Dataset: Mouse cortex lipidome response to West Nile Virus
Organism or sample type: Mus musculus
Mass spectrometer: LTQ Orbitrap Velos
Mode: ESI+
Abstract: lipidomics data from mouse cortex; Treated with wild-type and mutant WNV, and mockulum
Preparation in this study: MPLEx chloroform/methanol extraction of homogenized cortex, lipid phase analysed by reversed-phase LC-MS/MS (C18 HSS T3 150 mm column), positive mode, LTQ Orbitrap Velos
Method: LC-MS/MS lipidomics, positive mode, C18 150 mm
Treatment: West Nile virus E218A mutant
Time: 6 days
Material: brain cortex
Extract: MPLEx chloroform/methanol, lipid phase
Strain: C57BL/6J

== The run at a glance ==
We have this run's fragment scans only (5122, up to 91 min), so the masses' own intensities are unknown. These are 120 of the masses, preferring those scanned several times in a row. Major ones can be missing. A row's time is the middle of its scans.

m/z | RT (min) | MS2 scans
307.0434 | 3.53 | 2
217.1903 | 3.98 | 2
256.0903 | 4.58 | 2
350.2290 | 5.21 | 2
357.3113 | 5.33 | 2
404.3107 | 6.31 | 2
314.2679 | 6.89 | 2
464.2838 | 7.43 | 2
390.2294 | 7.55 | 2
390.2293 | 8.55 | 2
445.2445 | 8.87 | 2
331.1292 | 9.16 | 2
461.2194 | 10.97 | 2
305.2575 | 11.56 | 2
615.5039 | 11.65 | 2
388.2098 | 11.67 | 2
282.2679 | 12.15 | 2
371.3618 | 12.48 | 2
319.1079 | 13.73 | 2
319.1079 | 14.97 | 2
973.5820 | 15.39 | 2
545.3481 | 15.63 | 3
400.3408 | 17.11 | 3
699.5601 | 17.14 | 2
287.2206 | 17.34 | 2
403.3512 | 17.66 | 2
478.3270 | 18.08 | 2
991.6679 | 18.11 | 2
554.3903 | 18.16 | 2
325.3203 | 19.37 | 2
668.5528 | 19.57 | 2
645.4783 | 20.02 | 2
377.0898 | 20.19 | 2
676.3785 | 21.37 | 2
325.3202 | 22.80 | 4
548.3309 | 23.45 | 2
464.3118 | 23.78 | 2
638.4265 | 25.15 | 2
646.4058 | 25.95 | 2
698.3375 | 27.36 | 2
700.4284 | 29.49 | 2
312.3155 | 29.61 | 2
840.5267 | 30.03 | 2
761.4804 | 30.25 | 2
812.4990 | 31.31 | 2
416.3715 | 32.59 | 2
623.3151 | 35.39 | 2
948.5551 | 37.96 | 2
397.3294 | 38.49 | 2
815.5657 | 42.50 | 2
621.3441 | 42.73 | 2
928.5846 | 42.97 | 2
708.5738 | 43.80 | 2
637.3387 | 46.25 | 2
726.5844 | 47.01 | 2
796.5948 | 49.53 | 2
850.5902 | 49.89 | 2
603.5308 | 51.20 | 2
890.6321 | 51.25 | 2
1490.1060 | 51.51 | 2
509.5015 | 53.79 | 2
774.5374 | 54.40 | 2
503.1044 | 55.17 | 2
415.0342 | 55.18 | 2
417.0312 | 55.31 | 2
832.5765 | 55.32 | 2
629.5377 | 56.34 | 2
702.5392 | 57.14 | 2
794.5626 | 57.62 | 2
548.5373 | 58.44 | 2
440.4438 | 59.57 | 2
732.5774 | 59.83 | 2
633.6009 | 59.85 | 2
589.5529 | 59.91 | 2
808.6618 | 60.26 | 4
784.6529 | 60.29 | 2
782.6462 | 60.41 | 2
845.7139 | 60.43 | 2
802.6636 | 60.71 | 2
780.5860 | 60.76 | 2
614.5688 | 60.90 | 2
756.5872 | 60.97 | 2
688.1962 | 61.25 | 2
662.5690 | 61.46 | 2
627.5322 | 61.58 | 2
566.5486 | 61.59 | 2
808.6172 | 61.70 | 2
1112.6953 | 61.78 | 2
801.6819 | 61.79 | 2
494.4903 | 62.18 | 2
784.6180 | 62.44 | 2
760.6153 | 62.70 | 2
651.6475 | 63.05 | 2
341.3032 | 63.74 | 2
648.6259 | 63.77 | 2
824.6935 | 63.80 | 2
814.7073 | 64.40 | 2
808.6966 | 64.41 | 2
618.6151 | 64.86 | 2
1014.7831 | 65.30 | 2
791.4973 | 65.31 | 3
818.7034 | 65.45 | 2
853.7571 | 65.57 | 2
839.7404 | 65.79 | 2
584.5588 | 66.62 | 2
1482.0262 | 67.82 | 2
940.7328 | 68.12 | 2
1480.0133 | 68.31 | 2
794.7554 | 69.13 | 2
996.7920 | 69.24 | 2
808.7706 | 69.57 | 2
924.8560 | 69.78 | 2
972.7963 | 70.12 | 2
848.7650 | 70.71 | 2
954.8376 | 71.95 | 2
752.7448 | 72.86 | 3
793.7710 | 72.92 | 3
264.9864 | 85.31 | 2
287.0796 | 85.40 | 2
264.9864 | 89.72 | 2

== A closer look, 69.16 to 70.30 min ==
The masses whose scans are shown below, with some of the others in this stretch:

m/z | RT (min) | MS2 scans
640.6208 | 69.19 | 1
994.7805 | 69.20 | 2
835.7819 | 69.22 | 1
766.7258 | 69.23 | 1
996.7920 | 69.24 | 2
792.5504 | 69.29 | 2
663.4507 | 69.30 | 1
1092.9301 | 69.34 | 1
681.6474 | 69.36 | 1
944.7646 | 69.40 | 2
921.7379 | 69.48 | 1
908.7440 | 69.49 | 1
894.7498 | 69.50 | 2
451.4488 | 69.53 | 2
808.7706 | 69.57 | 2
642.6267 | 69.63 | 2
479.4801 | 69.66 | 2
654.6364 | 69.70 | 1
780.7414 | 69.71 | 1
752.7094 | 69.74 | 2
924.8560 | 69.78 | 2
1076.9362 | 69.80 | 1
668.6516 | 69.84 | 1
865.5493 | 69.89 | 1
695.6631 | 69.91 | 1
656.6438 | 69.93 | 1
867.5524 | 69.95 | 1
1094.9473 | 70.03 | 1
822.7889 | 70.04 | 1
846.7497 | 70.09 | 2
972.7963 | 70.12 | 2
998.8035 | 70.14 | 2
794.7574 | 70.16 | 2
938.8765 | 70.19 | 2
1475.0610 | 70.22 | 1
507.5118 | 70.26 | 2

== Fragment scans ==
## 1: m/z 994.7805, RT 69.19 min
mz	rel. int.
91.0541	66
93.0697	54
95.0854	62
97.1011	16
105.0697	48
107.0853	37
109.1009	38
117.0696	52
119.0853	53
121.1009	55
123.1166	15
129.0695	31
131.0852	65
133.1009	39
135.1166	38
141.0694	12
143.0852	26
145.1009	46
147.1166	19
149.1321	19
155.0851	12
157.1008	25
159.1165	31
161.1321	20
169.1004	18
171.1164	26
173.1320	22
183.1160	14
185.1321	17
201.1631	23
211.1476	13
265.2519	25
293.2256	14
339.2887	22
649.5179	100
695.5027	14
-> Lipid: TG 62:13 (C65H100O6, [M+NH4]+).
Peak formulas, by exact mass: 91.0541 C7H7+; 93.0697 C7H9+; 95.0854 C7H11+; 97.1011 C7H13+; 105.0697 C8H9+; 107.0853 C8H11+; 109.1009 C8H13+; 117.0696 C9H9+; 119.0853 C9H11+; 121.1009 C9H13+; 123.1166 C9H15+; 129.0695 C10H9+; 131.0852 C10H11+; 133.1009 C10H13+; 135.1166 C10H15+; 141.0694 C11H9+; 143.0852 C11H11+; 145.1009 C11H13+; 147.1166 C11H15+; 149.1321 C11H17+; 155.0851 C12H11+; 157.1008 C12H13+; 159.1165 C12H15+; 161.1321 C12H17+; 169.1004 C13H13+; 171.1164 C13H15+; 173.1320 C13H17+; 183.1160 C14H15+; 185.1321 C14H17+; 201.1631 C15H21+; 211.1476 C16H19+; 265.2519 C18H33O+; 293.2256 C22H29+; 339.2887 C21H39O3+; 649.5179 C43H69O4+; 695.5027 C47H67O4+

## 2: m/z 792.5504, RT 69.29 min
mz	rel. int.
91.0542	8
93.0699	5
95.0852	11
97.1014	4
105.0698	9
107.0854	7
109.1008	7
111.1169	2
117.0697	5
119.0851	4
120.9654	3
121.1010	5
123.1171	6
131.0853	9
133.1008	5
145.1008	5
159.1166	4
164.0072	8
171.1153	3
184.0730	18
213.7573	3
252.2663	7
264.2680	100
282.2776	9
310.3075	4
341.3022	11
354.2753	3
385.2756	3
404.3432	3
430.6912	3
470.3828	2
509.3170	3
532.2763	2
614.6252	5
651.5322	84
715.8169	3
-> The ion is C45H79NO8P+. (p = 1.00). Class: Glycerophospholipids.
Peak formulas, by exact mass: 91.0542 C7H7+; 93.0699 C7H9+; 95.0852 C7H11+; 105.0698 C8H9+; 107.0854 C8H11+; 109.1008 C8H13+; 117.0697 C9H9+; 119.0851 C9H11+; 121.1010 C9H13+; 123.1171 C9H15+; 131.0853 C10H11+; 133.1008 C10H13+; 145.1008 C11H13+; 159.1166 C12H15+; 184.0730 C5H15NO4P+; 264.2680 C18H34N+; 282.2776 C18H36NO+; 651.5322 C43H71O4+

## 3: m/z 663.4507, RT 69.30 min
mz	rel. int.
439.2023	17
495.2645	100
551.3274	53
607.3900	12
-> Putatively Tris(2,4-di-tert-butylphenyl)phosphate (C42H63O4P, [M+H]+): CC(C)(C)c1ccc(OP(=O)(Oc2ccc(C(C)(C)C)cc2C(C)(C)C)Oc2ccc(C(C)(C)C)cc2C(C)(C)C)c(C(C)(C)C)c1. Compound class: Organic acids and derivatives > Organic phosphoric acids and derivatives.
Peak formulas, by exact mass: 439.2023 C26H32O4P+; 495.2645 C30H40O4P+; 551.3274 C34H48O4P+; 607.3900 C38H56O4P+ loss of C4H8

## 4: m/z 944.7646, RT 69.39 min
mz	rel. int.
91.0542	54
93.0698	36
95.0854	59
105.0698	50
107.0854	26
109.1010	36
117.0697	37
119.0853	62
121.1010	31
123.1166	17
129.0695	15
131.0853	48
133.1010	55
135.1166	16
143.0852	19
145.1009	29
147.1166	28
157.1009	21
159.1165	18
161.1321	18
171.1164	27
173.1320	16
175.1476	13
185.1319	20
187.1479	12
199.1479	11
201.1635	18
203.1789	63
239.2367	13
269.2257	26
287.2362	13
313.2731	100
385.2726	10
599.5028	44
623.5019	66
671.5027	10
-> Lipid: TG 58:10 (C61H98O6, [M+NH4]+).
Peak formulas, by exact mass: 91.0542 C7H7+; 93.0698 C7H9+; 95.0854 C7H11+; 105.0698 C8H9+; 107.0854 C8H11+; 109.1010 C8H13+; 117.0697 C9H9+; 119.0853 C9H11+; 121.1010 C9H13+; 123.1166 C9H15+; 129.0695 C10H9+; 131.0853 C10H11+; 133.1010 C10H13+; 135.1166 C10H15+; 143.0852 C11H11+; 145.1009 C11H13+; 147.1166 C11H15+; 157.1009 C12H13+; 159.1165 C12H15+; 161.1321 C12H17+; 171.1164 C13H15+; 173.1320 C13H17+; 175.1476 C13H19+; 185.1319 C14H17+; 187.1479 C14H19+; 199.1479 C15H19+; 201.1635 C15H21+; 203.1789 C15H23+; 239.2367 C16H31O+; 269.2257 C20H29+; 287.2362 C20H31O+; 313.2731 C19H37O3+; 385.2726 C25H37O3+; 599.5028 C39H67O4+; 623.5019 C41H67O4+; 671.5027 C45H67O4+

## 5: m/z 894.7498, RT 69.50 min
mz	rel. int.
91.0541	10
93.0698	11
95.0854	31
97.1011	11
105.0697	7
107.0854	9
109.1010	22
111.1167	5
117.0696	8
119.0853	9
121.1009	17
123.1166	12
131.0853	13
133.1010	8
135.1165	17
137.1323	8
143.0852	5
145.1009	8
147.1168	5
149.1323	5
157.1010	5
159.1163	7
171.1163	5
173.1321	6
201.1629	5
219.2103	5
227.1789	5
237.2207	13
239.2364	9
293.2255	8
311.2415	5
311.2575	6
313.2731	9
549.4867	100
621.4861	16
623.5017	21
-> [M+NH4]+ of TG 54:7, C57H96O6 (rule-based lipid annotation).
Peak formulas, by exact mass: 91.0541 C7H7+; 93.0698 C7H9+; 95.0854 C7H11+; 97.1011 C7H13+; 105.0697 C8H9+; 107.0854 C8H11+; 109.1010 C8H13+; 111.1167 C8H15+; 117.0696 C9H9+; 119.0853 C9H11+; 121.1009 C9H13+; 123.1166 C9H15+; 131.0853 C10H11+; 133.1010 C10H13+; 135.1165 C10H15+; 137.1323 C10H17+; 143.0852 C11H11+; 145.1009 C11H13+; 147.1168 C11H15+; 149.1323 C11H17+; 157.1010 C12H13+; 159.1163 C12H15+; 171.1163 C13H15+; 173.1321 C13H17+; 201.1629 C15H21+; 219.2103 C16H27+; 227.1789 C17H23+; 237.2207 C16H29O+; 239.2364 C16H31O+; 293.2255 C22H29+; 311.2575 C19H35O3+; 313.2731 C19H37O3+; 549.4867 C35H65O4+; 621.4861 C41H65O4+; 623.5017 C41H67O4+

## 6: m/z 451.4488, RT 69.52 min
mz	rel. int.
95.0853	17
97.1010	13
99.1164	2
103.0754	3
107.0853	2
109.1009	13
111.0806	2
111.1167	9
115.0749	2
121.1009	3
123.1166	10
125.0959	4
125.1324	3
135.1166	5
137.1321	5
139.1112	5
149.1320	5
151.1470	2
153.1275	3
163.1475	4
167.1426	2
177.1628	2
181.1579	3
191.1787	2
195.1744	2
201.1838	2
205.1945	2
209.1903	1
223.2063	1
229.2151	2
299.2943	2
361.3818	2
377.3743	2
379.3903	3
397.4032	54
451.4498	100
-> The ion is best explained as C30H59O2+.
Peak formulas, by exact mass: 95.0853 C7H11+; 97.1010 C7H13+; 103.0754 C5H11O2+; 109.1009 C8H13+; 111.1167 C8H15+; 121.1009 C9H13+; 123.1166 C9H15+; 125.0959 C8H13O+; 125.1324 C9H17+; 135.1166 C10H15+; 137.1321 C10H17+; 139.1112 C9H15O+; 149.1320 C11H17+; 153.1275 C10H17O+; 163.1475 C12H19+; 167.1426 C11H19O+; 177.1628 C13H21+; 181.1579 C12H21O+; 397.4032 C26H53O2+ loss of C4H6; 451.4498 C30H59O2+ precursor

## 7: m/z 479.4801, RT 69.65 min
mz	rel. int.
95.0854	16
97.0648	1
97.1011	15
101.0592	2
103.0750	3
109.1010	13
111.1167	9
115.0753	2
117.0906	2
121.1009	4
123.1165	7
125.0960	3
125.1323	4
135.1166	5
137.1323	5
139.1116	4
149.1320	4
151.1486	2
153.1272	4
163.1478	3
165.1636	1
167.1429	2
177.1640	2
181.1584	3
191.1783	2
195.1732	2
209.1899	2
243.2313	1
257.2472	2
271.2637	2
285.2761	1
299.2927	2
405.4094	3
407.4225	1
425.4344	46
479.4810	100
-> Ion formula probably C32H63O2+. (p = 0.58).
Peak formulas, by exact mass: 95.0854 C7H11+; 97.1011 C7H13+; 103.0750 C5H11O2+; 109.1010 C8H13+; 111.1167 C8H15+; 121.1009 C9H13+; 123.1165 C9H15+; 125.0960 C8H13O+; 125.1323 C9H17+; 135.1166 C10H15+; 137.1323 C10H17+; 139.1116 C9H15O+; 149.1320 C11H17+; 153.1272 C10H17O+; 163.1478 C12H19+; 167.1429 C11H19O+; 181.1584 C12H21O+; 191.1783 C14H23+; 195.1732 C13H23O+; 271.2637 C17H35O2+; 299.2927 C19H39O2+; 405.4094 C28H53O+ loss of C4H10O; 425.4344 C28H57O2+ loss of C4H6; 479.4810 C32H63O2+ precursor

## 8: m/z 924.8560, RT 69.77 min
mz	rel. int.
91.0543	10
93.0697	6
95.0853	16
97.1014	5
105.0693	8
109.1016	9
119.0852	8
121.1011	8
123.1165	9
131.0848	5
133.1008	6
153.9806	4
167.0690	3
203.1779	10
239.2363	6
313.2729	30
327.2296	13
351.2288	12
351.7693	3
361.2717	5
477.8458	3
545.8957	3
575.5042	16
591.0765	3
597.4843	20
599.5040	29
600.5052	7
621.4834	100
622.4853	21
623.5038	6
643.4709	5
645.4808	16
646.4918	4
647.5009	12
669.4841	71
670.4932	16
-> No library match. No formula scored well. Fragments with one fitting formula: 133.1008 C10H13+, 123.1165 C9H15+, 121.1011 C9H13+, 119.0852 C9H11+, 109.1016 C8H13+, 105.0693 C8H9+, 97.1014 C7H13+, 95.0853 C7H11+, 93.0697 C7H9+, 91.0543 C7H7+.

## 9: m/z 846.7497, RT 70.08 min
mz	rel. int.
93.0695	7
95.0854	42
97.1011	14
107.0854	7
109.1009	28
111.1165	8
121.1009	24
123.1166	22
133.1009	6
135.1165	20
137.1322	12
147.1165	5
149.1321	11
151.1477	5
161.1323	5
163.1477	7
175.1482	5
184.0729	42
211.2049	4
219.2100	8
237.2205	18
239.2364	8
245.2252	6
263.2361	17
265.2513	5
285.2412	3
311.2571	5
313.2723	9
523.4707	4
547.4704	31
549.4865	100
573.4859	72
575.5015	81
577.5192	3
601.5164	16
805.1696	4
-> [M+NH4]+ of TG 50:3, C53H96O6 (rule-based lipid annotation). Sum composition; the individual chains are not resolved.
Peak formulas, by exact mass: 93.0695 C7H9+; 95.0854 C7H11+; 97.1011 C7H13+; 107.0854 C8H11+; 109.1009 C8H13+; 111.1165 C8H15+; 121.1009 C9H13+; 123.1166 C9H15+; 133.1009 C10H13+; 135.1165 C10H15+; 137.1322 C10H17+; 147.1165 C11H15+; 149.1321 C11H17+; 151.1477 C11H19+; 161.1323 C12H17+; 163.1477 C12H19+; 175.1482 C13H19+; 219.2100 C16H27+; 237.2205 C16H29O+; 239.2364 C16H31O+; 245.2252 C18H29+; 263.2361 C18H31O+; 265.2513 C18H33O+; 311.2571 C19H35O3+; 313.2723 C19H37O3+; 547.4704 C35H63O4+; 549.4865 C35H65O4+; 573.4859 C37H65O4+; 575.5015 C37H67O4+; 601.5164 C39H69O4+

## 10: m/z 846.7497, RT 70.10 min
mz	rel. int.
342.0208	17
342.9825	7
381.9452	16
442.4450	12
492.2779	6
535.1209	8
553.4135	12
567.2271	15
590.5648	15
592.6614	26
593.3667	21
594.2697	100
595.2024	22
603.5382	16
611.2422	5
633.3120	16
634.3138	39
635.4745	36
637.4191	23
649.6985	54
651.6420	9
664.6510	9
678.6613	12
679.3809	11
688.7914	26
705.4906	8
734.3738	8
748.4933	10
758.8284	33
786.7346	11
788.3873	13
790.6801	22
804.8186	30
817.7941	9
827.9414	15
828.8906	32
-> Ion formula probably C53H100NO6+.

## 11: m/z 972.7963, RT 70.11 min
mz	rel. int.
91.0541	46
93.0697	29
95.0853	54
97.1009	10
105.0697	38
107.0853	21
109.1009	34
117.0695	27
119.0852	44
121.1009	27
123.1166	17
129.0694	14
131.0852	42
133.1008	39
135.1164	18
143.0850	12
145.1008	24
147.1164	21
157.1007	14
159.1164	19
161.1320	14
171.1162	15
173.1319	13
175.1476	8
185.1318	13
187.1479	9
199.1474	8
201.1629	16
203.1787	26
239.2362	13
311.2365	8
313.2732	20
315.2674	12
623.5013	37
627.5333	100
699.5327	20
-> Lipid: TG 60:10 (C63H102O6, [M+NH4]+).
Peak formulas, by exact mass: 91.0541 C7H7+; 93.0697 C7H9+; 95.0853 C7H11+; 97.1009 C7H13+; 105.0697 C8H9+; 107.0853 C8H11+; 109.1009 C8H13+; 117.0695 C9H9+; 119.0852 C9H11+; 121.1009 C9H13+; 123.1166 C9H15+; 129.0694 C10H9+; 131.0852 C10H11+; 133.1008 C10H13+; 135.1164 C10H15+; 143.0850 C11H11+; 145.1008 C11H13+; 147.1164 C11H15+; 157.1007 C12H13+; 159.1164 C12H15+; 161.1320 C12H17+; 171.1162 C13H15+; 173.1319 C13H17+; 175.1476 C13H19+; 185.1318 C14H17+; 187.1479 C14H19+; 199.1474 C15H19+; 201.1629 C15H21+; 203.1787 C15H23+; 239.2362 C16H31O+; 311.2365 C22H31O+; 313.2732 C19H37O3+; 315.2674 C22H35O+; 623.5013 C41H67O4+; 627.5333 C41H71O4+; 699.5327 C47H71O4+

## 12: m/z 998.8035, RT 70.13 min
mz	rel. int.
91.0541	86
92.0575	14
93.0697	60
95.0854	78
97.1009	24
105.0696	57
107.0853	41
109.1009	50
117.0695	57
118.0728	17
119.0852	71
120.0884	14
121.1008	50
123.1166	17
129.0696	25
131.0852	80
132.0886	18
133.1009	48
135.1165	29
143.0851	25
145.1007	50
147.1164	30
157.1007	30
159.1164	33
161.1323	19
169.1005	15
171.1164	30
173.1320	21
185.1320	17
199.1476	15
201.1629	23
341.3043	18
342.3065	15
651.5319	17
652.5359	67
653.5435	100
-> Ion formula probably C65H106NO6+. The selected precursor is its M+2 isotope peak. (p = 0.61)

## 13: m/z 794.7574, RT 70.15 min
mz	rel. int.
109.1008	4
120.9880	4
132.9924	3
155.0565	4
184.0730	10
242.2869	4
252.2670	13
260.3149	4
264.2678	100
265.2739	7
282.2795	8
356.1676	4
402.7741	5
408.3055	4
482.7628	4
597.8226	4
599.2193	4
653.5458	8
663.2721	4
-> Ion formula probably C50H100NO5+. A better scan would help confirm this. (p = 0.89).
Peak formulas, by exact mass: 109.1008 C8H13+; 252.2670 C17H34N+; 264.2678 C18H34N+; 282.2795 C18H36NO+

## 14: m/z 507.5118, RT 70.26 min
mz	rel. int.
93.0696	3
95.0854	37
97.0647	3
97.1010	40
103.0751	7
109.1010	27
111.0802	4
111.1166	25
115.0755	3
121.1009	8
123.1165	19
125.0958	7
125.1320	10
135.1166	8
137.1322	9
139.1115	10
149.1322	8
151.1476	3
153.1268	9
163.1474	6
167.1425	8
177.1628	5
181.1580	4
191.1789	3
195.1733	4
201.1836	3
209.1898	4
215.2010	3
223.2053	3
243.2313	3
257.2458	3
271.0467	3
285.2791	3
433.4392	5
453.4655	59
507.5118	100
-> Ion formula probably C34H67O2+. (p = 0.52).
Peak formulas, by exact mass: 93.0696 C7H9+; 95.0854 C7H11+; 97.0647 C6H9O+; 97.1010 C7H13+; 103.0751 C5H11O2+; 109.1010 C8H13+; 111.0802 C7H11O+; 111.1166 C8H15+; 115.0755 C6H11O2+; 121.1009 C9H13+; 123.1165 C9H15+; 125.0958 C8H13O+; 125.1320 C9H17+; 135.1166 C10H15+; 137.1322 C10H17+; 139.1115 C9H15O+; 149.1322 C11H17+; 151.1476 C11H19+; 153.1268 C10H17O+; 163.1474 C12H19+; 167.1425 C11H19O+; 177.1628 C13H21+; 181.1580 C12H21O+; 191.1789 C14H23+; 195.1733 C13H23O+; 201.1836 C12H25O2+; 209.1898 C14H25O+; 215.2010 C13H27O2+; 223.2053 C15H27O+; 243.2313 C15H31O2+; 257.2458 C16H33O2+; 285.2791 C18H37O2+; 433.4392 C30H57O+ loss of C4H10O; 453.4655 C30H61O2+ loss of C4H6; 507.5118 C34H67O2+ precursor

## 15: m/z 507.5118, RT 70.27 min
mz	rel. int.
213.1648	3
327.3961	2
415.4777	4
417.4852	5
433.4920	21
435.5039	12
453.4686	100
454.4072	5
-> Ion formula probably C34H67O2+. A better scan would help confirm this.

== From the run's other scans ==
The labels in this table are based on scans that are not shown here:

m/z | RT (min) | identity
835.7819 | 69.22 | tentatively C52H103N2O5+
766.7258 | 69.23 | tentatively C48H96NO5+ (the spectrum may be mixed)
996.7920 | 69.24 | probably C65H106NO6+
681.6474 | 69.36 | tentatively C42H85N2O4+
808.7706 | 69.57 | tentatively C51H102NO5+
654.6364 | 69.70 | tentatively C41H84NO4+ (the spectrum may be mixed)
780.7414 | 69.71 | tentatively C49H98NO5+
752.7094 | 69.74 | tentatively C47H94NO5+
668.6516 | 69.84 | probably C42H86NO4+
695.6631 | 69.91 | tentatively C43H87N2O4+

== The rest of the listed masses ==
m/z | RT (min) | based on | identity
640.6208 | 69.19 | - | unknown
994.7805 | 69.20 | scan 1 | TG 62:13, C65H100O6 [M+NH4]+
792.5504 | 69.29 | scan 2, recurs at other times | C45H79NO8P+ (perhaps background, or a peak's tail)
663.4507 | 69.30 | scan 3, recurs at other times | putatively Tris(2,4-di-tert-butylphenyl)phosphate, C42H63O4P [M+H]+, usually a lab contaminant (perhaps background, or a peak's tail)
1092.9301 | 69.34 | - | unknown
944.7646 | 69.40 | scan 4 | TG 58:10, C61H98O6 [M+NH4]+
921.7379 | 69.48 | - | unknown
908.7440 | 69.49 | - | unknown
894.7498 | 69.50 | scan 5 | TG 54:7, C57H96O6 [M+NH4]+
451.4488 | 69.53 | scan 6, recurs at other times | C30H59O2+ (perhaps background, or a peak's tail)
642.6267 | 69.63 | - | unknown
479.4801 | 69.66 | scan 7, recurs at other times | tentatively C32H63O2+ (perhaps background, or a peak's tail)
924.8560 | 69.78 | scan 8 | unknown
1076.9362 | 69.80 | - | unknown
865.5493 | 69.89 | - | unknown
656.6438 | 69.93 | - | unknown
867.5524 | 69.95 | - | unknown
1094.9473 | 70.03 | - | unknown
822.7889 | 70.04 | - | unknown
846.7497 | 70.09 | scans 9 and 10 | TG 50:3, C53H96O6 [M+NH4]+
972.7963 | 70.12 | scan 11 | TG 60:10, C63H102O6 [M+NH4]+
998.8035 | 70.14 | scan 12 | perhaps an isotope peak of C65H106NO6+
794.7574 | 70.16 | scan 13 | tentatively C50H100NO5+
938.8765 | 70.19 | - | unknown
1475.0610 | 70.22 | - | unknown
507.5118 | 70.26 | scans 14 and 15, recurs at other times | tentatively C34H67O2+ (perhaps background, or a peak's tail)